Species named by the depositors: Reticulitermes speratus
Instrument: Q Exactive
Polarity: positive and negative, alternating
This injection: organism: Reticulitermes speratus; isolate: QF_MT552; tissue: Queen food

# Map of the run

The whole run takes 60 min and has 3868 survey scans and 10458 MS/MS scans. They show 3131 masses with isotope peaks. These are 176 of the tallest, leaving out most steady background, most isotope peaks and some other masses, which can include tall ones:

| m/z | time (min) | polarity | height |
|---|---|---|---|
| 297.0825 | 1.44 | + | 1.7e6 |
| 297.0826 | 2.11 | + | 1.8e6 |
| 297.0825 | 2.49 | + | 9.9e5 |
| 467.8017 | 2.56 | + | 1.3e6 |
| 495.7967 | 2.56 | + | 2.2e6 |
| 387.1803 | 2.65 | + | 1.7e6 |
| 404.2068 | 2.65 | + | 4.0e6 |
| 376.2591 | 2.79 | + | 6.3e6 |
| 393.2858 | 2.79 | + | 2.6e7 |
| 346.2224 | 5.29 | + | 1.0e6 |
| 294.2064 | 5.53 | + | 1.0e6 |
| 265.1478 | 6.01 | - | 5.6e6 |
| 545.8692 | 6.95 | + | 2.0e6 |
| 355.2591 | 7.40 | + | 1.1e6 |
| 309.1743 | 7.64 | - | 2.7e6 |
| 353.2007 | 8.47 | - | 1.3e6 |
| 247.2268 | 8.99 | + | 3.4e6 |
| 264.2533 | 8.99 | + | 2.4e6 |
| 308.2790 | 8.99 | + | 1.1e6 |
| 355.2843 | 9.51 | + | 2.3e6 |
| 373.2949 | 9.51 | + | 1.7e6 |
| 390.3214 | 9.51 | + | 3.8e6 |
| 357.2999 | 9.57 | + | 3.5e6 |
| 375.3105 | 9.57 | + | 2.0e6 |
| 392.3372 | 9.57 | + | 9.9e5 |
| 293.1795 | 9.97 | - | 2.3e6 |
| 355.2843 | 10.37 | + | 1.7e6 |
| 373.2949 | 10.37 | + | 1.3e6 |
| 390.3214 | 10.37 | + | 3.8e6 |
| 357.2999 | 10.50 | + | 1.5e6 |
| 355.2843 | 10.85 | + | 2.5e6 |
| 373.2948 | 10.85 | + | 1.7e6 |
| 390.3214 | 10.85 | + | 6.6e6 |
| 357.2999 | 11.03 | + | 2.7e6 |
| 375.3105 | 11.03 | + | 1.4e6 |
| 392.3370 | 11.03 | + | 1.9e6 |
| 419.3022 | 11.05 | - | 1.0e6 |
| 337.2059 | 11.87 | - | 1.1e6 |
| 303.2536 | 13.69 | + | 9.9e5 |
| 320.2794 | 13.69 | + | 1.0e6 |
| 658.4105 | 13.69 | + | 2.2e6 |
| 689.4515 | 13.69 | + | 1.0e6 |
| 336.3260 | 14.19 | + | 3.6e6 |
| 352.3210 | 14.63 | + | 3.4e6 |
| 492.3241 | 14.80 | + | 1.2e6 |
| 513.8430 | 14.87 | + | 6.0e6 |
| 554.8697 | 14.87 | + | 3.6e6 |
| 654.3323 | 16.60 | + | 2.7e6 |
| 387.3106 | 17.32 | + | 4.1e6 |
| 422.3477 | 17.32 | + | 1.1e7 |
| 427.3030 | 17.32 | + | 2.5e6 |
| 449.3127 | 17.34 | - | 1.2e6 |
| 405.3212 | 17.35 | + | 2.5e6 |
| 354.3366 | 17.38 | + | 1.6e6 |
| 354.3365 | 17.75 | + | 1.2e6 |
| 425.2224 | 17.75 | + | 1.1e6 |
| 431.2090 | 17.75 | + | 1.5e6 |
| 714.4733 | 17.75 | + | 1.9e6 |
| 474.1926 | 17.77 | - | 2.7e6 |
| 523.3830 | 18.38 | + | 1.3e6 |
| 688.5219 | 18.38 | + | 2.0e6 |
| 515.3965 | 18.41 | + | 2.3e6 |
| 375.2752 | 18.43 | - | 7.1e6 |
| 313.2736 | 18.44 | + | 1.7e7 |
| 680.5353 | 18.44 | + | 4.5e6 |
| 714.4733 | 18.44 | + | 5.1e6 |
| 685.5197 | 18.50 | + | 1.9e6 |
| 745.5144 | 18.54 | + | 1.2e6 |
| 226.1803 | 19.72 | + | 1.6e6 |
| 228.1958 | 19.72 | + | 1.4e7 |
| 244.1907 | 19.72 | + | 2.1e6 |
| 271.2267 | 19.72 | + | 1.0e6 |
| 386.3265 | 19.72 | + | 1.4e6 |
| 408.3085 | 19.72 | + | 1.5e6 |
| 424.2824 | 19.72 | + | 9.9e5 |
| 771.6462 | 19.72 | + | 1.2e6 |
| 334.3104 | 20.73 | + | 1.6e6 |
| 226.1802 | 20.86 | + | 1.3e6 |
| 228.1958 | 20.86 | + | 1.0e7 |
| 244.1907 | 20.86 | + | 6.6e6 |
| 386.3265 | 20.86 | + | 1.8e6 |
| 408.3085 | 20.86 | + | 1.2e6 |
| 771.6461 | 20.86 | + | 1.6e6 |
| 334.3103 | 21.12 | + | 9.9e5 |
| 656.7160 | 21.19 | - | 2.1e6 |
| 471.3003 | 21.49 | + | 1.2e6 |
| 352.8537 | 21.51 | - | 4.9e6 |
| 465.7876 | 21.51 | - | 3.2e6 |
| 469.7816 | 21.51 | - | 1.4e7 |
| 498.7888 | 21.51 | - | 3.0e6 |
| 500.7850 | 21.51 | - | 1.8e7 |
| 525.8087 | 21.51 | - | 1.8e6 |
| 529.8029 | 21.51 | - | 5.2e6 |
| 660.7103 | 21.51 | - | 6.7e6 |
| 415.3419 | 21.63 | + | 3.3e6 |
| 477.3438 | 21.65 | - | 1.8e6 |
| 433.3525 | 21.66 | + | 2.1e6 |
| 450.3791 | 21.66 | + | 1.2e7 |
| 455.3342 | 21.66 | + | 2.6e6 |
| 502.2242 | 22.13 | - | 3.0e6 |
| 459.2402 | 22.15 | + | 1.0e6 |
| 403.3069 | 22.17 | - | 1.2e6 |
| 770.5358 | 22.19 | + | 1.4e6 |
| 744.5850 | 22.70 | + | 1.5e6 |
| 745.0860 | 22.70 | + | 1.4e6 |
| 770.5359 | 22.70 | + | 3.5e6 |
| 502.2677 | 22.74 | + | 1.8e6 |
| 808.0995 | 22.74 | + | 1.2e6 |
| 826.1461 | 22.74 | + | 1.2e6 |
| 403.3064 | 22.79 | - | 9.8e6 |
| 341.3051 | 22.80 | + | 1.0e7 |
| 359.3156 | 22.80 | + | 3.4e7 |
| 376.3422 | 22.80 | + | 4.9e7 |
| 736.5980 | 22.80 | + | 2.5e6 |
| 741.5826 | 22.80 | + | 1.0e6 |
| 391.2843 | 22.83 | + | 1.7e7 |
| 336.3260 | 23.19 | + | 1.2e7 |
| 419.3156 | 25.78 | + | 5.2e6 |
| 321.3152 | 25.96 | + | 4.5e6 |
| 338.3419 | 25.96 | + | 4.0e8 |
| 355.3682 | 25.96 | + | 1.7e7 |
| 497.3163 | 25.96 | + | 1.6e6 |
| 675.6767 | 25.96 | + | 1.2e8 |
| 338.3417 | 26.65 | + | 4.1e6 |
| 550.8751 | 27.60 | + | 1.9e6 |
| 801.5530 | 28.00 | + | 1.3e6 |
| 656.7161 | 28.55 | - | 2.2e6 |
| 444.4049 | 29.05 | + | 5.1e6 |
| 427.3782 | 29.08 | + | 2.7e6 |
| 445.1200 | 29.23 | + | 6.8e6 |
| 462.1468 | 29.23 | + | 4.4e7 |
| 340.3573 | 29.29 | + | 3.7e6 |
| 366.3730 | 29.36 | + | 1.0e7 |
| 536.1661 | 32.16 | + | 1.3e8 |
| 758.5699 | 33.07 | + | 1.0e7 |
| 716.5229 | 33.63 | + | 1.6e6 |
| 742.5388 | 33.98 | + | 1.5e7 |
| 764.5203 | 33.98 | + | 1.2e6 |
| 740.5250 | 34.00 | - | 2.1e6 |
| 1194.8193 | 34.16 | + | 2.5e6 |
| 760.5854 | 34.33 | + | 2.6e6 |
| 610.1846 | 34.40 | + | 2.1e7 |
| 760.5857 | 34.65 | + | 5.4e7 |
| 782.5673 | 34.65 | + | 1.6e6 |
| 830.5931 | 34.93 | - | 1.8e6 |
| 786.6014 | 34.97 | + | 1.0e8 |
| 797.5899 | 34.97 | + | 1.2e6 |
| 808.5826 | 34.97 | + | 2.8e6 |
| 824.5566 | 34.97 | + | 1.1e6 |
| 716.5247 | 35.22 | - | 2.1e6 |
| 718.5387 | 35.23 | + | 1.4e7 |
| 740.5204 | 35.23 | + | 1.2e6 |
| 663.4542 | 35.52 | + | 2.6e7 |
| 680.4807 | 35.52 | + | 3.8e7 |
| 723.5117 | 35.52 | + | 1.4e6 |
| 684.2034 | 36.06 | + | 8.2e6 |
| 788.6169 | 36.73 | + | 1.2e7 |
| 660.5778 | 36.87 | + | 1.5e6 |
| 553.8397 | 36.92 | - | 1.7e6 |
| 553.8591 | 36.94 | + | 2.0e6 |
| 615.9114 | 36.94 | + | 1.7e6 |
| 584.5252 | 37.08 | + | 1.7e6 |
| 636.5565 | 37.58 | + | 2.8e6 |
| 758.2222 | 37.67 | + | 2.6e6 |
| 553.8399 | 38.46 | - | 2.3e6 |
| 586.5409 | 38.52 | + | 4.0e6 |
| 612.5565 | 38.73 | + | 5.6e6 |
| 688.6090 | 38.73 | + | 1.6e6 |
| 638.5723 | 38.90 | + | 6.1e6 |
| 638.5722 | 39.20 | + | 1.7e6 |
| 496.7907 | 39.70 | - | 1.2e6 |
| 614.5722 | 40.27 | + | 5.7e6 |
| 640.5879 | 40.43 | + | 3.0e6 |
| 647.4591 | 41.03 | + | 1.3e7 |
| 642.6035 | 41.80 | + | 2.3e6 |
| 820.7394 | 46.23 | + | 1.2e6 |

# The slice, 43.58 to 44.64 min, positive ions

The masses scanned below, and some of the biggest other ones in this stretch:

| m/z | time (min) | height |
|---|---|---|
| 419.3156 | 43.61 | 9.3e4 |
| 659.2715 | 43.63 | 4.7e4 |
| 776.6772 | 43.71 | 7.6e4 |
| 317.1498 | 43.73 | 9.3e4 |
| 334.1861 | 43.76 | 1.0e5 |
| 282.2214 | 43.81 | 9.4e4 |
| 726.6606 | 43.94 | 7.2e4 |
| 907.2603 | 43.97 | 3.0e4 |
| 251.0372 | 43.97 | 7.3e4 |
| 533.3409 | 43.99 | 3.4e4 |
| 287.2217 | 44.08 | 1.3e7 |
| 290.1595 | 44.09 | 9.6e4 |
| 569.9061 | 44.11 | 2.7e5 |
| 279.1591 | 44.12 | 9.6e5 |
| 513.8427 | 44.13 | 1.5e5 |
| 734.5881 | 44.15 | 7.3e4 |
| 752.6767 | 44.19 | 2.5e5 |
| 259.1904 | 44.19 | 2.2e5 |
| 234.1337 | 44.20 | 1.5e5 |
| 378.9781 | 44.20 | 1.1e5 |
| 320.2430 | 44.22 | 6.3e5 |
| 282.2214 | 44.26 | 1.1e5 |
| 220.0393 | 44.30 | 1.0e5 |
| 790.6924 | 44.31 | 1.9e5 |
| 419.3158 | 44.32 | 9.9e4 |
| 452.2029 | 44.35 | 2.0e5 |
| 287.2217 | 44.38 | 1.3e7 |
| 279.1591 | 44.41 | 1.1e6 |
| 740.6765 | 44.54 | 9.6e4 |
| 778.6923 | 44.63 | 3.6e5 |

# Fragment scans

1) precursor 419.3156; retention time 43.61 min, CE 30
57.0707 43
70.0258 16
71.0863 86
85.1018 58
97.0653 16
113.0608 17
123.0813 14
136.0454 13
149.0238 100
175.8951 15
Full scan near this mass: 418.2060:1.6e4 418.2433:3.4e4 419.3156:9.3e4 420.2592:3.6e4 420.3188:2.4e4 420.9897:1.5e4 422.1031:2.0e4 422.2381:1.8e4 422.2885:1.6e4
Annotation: Likely formula C26H42O4 ([M+H]+, ion C26H43O4+). Estimated probability 0.95. Likely class: Benzene and substituted derivatives.

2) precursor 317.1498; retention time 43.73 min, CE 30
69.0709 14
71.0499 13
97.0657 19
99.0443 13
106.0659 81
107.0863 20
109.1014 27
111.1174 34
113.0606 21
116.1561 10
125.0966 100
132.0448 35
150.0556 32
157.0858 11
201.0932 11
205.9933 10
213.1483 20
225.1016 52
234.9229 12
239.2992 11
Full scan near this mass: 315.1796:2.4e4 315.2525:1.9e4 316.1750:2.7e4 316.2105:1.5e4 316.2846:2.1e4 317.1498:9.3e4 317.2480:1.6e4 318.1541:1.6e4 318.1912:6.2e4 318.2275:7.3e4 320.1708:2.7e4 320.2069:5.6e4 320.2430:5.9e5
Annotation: Formula: undetermined. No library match.

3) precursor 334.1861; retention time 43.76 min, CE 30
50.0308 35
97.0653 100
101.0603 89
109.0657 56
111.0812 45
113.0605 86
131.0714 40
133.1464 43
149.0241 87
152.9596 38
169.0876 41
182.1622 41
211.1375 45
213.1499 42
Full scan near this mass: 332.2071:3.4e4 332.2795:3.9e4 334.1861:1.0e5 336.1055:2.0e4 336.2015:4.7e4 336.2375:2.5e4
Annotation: Best ion formula, uncertain: C15H28NO7+. The call may need more than this one scan. Estimated probability 0.82.

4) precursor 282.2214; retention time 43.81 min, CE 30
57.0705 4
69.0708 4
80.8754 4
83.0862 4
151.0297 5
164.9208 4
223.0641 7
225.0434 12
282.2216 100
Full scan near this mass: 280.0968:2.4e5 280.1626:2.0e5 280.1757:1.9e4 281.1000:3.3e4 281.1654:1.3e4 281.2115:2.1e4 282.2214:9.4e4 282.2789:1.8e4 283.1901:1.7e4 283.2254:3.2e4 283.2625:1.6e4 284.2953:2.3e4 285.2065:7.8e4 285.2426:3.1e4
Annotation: Best ion formula, uncertain: C20H28N+. The call may need more than this one scan.

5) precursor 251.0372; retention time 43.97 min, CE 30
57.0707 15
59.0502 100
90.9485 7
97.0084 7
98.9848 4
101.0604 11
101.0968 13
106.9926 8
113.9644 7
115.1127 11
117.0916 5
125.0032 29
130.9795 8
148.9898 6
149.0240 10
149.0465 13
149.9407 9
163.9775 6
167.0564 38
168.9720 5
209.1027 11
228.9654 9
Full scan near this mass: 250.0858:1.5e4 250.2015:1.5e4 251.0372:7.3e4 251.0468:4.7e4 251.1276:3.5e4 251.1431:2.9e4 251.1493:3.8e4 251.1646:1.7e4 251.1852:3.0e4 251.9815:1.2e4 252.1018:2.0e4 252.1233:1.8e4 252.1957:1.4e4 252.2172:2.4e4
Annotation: Formula: undetermined. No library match. The spectrum may be mixed.

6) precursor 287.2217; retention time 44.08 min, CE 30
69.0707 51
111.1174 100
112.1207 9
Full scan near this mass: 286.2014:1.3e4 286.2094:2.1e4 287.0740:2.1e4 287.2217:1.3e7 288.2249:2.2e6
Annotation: 2,2,4-Trimethyl-1,3-pentadienol diisobutyrate, CC(C)C(=O)OCC(C)(C)C(OC(=O)C(C)C)C(C)C; C16H30O4, [M+H]+. No standard was run. Estimated probability 0.93. Likely class: Carboxylic acids and derivatives.
Ranked candidates for C16H30O4 [M+H]+:
- 0.93 2,2,4-Trimethyl-1,3-pentadienol diisobutyrate, CC(C)C(=O)OCC(C)(C)C(OC(=O)C(C)C)C(C)C
- 0.07 other

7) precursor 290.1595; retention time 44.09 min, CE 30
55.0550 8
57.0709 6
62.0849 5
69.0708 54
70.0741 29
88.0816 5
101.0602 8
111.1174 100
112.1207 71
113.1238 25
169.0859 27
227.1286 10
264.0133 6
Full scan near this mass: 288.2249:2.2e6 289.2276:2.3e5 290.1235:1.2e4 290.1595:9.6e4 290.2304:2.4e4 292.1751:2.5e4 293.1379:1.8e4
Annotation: Best ion formula, uncertain: C13H24NO6+. Estimated probability 0.64.

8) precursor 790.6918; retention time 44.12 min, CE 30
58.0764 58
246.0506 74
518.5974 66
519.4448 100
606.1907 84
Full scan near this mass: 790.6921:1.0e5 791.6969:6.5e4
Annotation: Best ion formula, uncertain: C49H92NO6+.

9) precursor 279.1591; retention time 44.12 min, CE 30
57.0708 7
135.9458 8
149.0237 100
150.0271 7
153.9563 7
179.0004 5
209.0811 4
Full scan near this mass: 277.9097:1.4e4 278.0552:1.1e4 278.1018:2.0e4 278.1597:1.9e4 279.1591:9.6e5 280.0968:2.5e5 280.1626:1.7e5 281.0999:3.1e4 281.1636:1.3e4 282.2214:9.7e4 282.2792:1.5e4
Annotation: Likely formula C16H22O4 ([M+H]+, ion C16H23O4+). Estimated probability 1.00. Likely class: Benzene and substituted derivatives.

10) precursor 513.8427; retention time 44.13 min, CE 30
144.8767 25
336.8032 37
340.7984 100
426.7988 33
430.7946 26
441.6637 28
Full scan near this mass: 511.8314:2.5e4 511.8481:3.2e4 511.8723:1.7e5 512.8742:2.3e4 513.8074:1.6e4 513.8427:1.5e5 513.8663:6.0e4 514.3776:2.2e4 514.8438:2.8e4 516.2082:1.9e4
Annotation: Reads as inorganic or metal-containing ion. Estimated probability 0.65.

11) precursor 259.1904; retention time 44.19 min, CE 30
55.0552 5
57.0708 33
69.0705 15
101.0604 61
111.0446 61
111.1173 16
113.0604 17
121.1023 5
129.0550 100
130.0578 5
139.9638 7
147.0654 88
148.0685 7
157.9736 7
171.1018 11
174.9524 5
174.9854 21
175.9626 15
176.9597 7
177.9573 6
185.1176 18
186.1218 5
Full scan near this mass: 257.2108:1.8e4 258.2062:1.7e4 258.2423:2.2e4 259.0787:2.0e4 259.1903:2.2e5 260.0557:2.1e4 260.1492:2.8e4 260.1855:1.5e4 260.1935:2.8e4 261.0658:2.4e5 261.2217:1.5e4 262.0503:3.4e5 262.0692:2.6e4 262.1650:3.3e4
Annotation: Likely formula C14H26O4 ([M+H]+, ion C14H27O4+). Estimated probability 0.99. Likely class: Fatty Acyls.
Ranked candidates for C14H26O4 [M+H]+:
- 0.49 Diisobutyl adipate, CC(C)COC(=O)CCCCC(=O)OCC(C)C
- 0.13 dibutyladipate, CCCCOC(=O)CCCCC(=O)OCCCC
- 0.38 other

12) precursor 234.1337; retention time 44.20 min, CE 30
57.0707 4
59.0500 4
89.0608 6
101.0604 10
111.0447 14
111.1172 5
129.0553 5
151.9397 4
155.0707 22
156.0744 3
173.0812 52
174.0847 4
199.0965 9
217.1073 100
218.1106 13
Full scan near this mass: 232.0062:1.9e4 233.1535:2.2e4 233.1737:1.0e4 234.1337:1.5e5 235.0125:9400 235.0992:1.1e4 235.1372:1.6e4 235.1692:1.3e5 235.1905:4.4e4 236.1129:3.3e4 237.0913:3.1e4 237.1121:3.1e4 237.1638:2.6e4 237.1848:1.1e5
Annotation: Ion formula C10H20NO5+; adduct and structure open. Estimated probability 1.00.

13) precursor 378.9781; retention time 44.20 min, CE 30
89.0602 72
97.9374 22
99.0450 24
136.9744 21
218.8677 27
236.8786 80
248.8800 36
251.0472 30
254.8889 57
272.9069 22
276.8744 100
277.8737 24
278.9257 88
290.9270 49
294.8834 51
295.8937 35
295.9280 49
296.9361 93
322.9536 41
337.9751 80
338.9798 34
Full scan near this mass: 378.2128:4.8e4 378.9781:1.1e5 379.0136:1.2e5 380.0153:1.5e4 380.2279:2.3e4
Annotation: Reads as inorganic or metal-containing ion. Estimated probability 0.80. The spectrum may be mixed.

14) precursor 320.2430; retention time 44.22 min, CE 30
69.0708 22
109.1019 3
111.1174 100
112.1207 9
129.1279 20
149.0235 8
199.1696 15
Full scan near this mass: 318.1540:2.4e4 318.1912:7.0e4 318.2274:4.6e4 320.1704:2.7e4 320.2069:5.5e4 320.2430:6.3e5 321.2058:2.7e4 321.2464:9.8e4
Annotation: Likely formula C16H30O5 ([M+NH4]+, ion C16H34NO5+). Estimated probability 0.95.

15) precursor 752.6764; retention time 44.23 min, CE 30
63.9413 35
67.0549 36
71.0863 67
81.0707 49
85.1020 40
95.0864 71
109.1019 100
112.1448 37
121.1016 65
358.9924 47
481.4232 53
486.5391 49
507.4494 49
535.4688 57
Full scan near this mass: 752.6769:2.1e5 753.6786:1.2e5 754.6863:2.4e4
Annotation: Best ion formula, uncertain: C46H90NO6+.

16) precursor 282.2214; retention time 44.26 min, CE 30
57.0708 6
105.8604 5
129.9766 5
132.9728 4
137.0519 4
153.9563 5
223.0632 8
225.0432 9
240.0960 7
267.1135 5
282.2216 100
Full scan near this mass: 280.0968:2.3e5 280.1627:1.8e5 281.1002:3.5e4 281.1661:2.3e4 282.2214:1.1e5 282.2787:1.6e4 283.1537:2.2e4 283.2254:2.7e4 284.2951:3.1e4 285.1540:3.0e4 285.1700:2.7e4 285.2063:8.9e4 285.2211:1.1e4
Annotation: Reads as siloxane background ion. This scan alone may not settle the call. Estimated probability 0.93.

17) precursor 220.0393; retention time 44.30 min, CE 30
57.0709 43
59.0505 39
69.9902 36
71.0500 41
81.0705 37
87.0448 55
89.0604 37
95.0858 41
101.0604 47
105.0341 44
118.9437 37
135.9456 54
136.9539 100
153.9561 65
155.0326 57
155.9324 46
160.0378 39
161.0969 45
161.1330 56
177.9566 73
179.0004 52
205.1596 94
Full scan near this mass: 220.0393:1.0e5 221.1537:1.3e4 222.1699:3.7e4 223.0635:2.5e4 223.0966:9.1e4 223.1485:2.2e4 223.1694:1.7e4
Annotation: Likely iron adduct ion: FeC7H16O4+. Estimated probability 0.72.

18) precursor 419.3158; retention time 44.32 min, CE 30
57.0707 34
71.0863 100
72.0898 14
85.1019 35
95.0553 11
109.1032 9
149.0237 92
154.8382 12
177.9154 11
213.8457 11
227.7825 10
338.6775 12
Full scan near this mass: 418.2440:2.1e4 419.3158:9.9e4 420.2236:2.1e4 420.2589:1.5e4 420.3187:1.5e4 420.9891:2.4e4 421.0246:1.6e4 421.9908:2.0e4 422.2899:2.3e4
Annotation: Likely formula C26H42O4 ([M+H]+, ion C26H43O4+). Estimated probability 0.95. Likely class: Benzene and substituted derivatives.

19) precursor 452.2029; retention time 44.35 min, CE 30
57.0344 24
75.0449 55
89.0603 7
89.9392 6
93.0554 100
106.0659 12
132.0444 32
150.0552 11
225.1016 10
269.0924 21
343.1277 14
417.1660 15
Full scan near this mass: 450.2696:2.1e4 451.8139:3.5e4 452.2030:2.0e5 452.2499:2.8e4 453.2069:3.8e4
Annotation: Likely formula C21H26N2O8 ([M+NH4]+, ion C21H30N3O8+). Estimated probability 0.95. Likely class: Benzene and substituted derivatives.
Ranked candidates for C21H26N2O8 [M+NH4]+:
- 0.21 O=C(Nc1ccc(Cc2ccc(NC(=O)OCC(O)CO)cc2)cc1)OCC(O)CO (in silico)
- 0.06 O=C(Nc1ccc(Cc2ccc(NC(=O)OC(CO)CO)cc2)cc1)OC(CO)CO
- 0.73 other

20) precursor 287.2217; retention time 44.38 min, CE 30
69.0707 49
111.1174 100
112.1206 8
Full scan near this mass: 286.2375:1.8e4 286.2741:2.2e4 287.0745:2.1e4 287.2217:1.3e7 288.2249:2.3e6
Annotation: 2,2,4-Trimethyl-1,3-pentadienol diisobutyrate, CC(C)C(=O)OCC(C)(C)C(OC(=O)C(C)C)C(C)C; C16H30O4, [M+H]+. No standard was run. Estimated probability 0.93. Likely class: Carboxylic acids and derivatives.
Ranked candidates for C16H30O4 [M+H]+:
- 0.93 2,2,4-Trimethyl-1,3-pentadienol diisobutyrate, CC(C)C(=O)OCC(C)(C)C(OC(=O)C(C)C)C(C)C
- 0.07 other

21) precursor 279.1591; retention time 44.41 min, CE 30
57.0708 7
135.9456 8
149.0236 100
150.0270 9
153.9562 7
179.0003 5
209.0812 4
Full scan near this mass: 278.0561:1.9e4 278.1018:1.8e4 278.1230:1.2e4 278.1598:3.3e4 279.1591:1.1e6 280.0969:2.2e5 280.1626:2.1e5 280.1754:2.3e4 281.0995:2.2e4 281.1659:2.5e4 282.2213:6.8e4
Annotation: Likely formula C16H22O4 ([M+H]+, ion C16H23O4+). Estimated probability 1.00. Likely class: Benzene and substituted derivatives.

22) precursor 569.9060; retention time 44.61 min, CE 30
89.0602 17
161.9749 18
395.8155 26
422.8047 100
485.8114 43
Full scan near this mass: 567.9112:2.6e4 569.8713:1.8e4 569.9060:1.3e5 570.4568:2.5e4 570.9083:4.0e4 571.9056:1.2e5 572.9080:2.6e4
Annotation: Reads as inorganic or metal-containing ion. Estimated probability 0.80.

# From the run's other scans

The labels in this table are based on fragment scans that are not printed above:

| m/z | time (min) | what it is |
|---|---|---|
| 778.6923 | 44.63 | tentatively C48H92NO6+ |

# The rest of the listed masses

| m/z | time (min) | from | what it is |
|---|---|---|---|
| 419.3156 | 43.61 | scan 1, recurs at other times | probably C26H42O4 [M+H]+ (perhaps background, or a peak's tail) |
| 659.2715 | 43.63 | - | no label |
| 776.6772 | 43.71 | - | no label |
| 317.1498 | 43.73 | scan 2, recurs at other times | no label (perhaps background, or a peak's tail) |
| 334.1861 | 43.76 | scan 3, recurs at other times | tentatively C15H28NO7+ (perhaps background, or a peak's tail) |
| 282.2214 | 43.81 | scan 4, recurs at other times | tentatively C20H28N+ (perhaps background, or a peak's tail) |
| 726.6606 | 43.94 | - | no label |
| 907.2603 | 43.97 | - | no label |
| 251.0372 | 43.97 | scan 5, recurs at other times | no label (perhaps background, or a peak's tail) |
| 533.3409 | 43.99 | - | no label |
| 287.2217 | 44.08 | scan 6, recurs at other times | 2,2,4-Trimethyl-1,3-pentadienol diisobutyrate, C16H30O4 [M+H]+, usually a lab contaminant (perhaps background, or a peak's tail) |
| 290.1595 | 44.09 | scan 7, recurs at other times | tentatively C13H24NO6+ (perhaps background, or a peak's tail) |
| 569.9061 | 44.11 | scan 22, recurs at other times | probably an inorganic or metal-containing ion (perhaps background, or a peak's tail) |
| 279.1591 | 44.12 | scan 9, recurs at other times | probably C16H22O4 [M+H]+ (perhaps background, or a peak's tail) |
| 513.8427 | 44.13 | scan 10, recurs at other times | probably an inorganic or metal-containing ion (perhaps background, or a peak's tail) |
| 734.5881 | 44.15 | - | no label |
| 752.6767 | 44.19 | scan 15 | tentatively C46H90NO6+ |
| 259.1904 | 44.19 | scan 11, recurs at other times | probably C14H26O4 [M+H]+ (perhaps background, or a peak's tail) |
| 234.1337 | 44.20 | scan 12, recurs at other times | C10H20NO5+ (perhaps background, or a peak's tail) |
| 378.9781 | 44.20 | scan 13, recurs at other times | probably an inorganic or metal-containing ion (perhaps background, or a peak's tail) |
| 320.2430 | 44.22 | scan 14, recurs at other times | probably C16H30O5 [M+NH4]+ (perhaps background, or a peak's tail) |
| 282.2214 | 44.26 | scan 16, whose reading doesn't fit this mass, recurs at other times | no label (perhaps background, or a peak's tail) |
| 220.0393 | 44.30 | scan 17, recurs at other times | probably an iron adduct ion (perhaps background, or a peak's tail) |
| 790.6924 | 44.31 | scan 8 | tentatively C49H92NO6+ |
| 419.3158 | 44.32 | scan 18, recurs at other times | probably C26H42O4 [M+H]+ (perhaps background, or a peak's tail) |
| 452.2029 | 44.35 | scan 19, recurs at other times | probably C21H26N2O8 [M+NH4]+ (perhaps background, or a peak's tail) |
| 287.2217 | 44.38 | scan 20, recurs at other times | 2,2,4-Trimethyl-1,3-pentadienol diisobutyrate, C16H30O4 [M+H]+, usually a lab contaminant (perhaps background, or a peak's tail) |
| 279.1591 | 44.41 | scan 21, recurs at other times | probably C16H22O4 [M+H]+ (perhaps background, or a peak's tail) |
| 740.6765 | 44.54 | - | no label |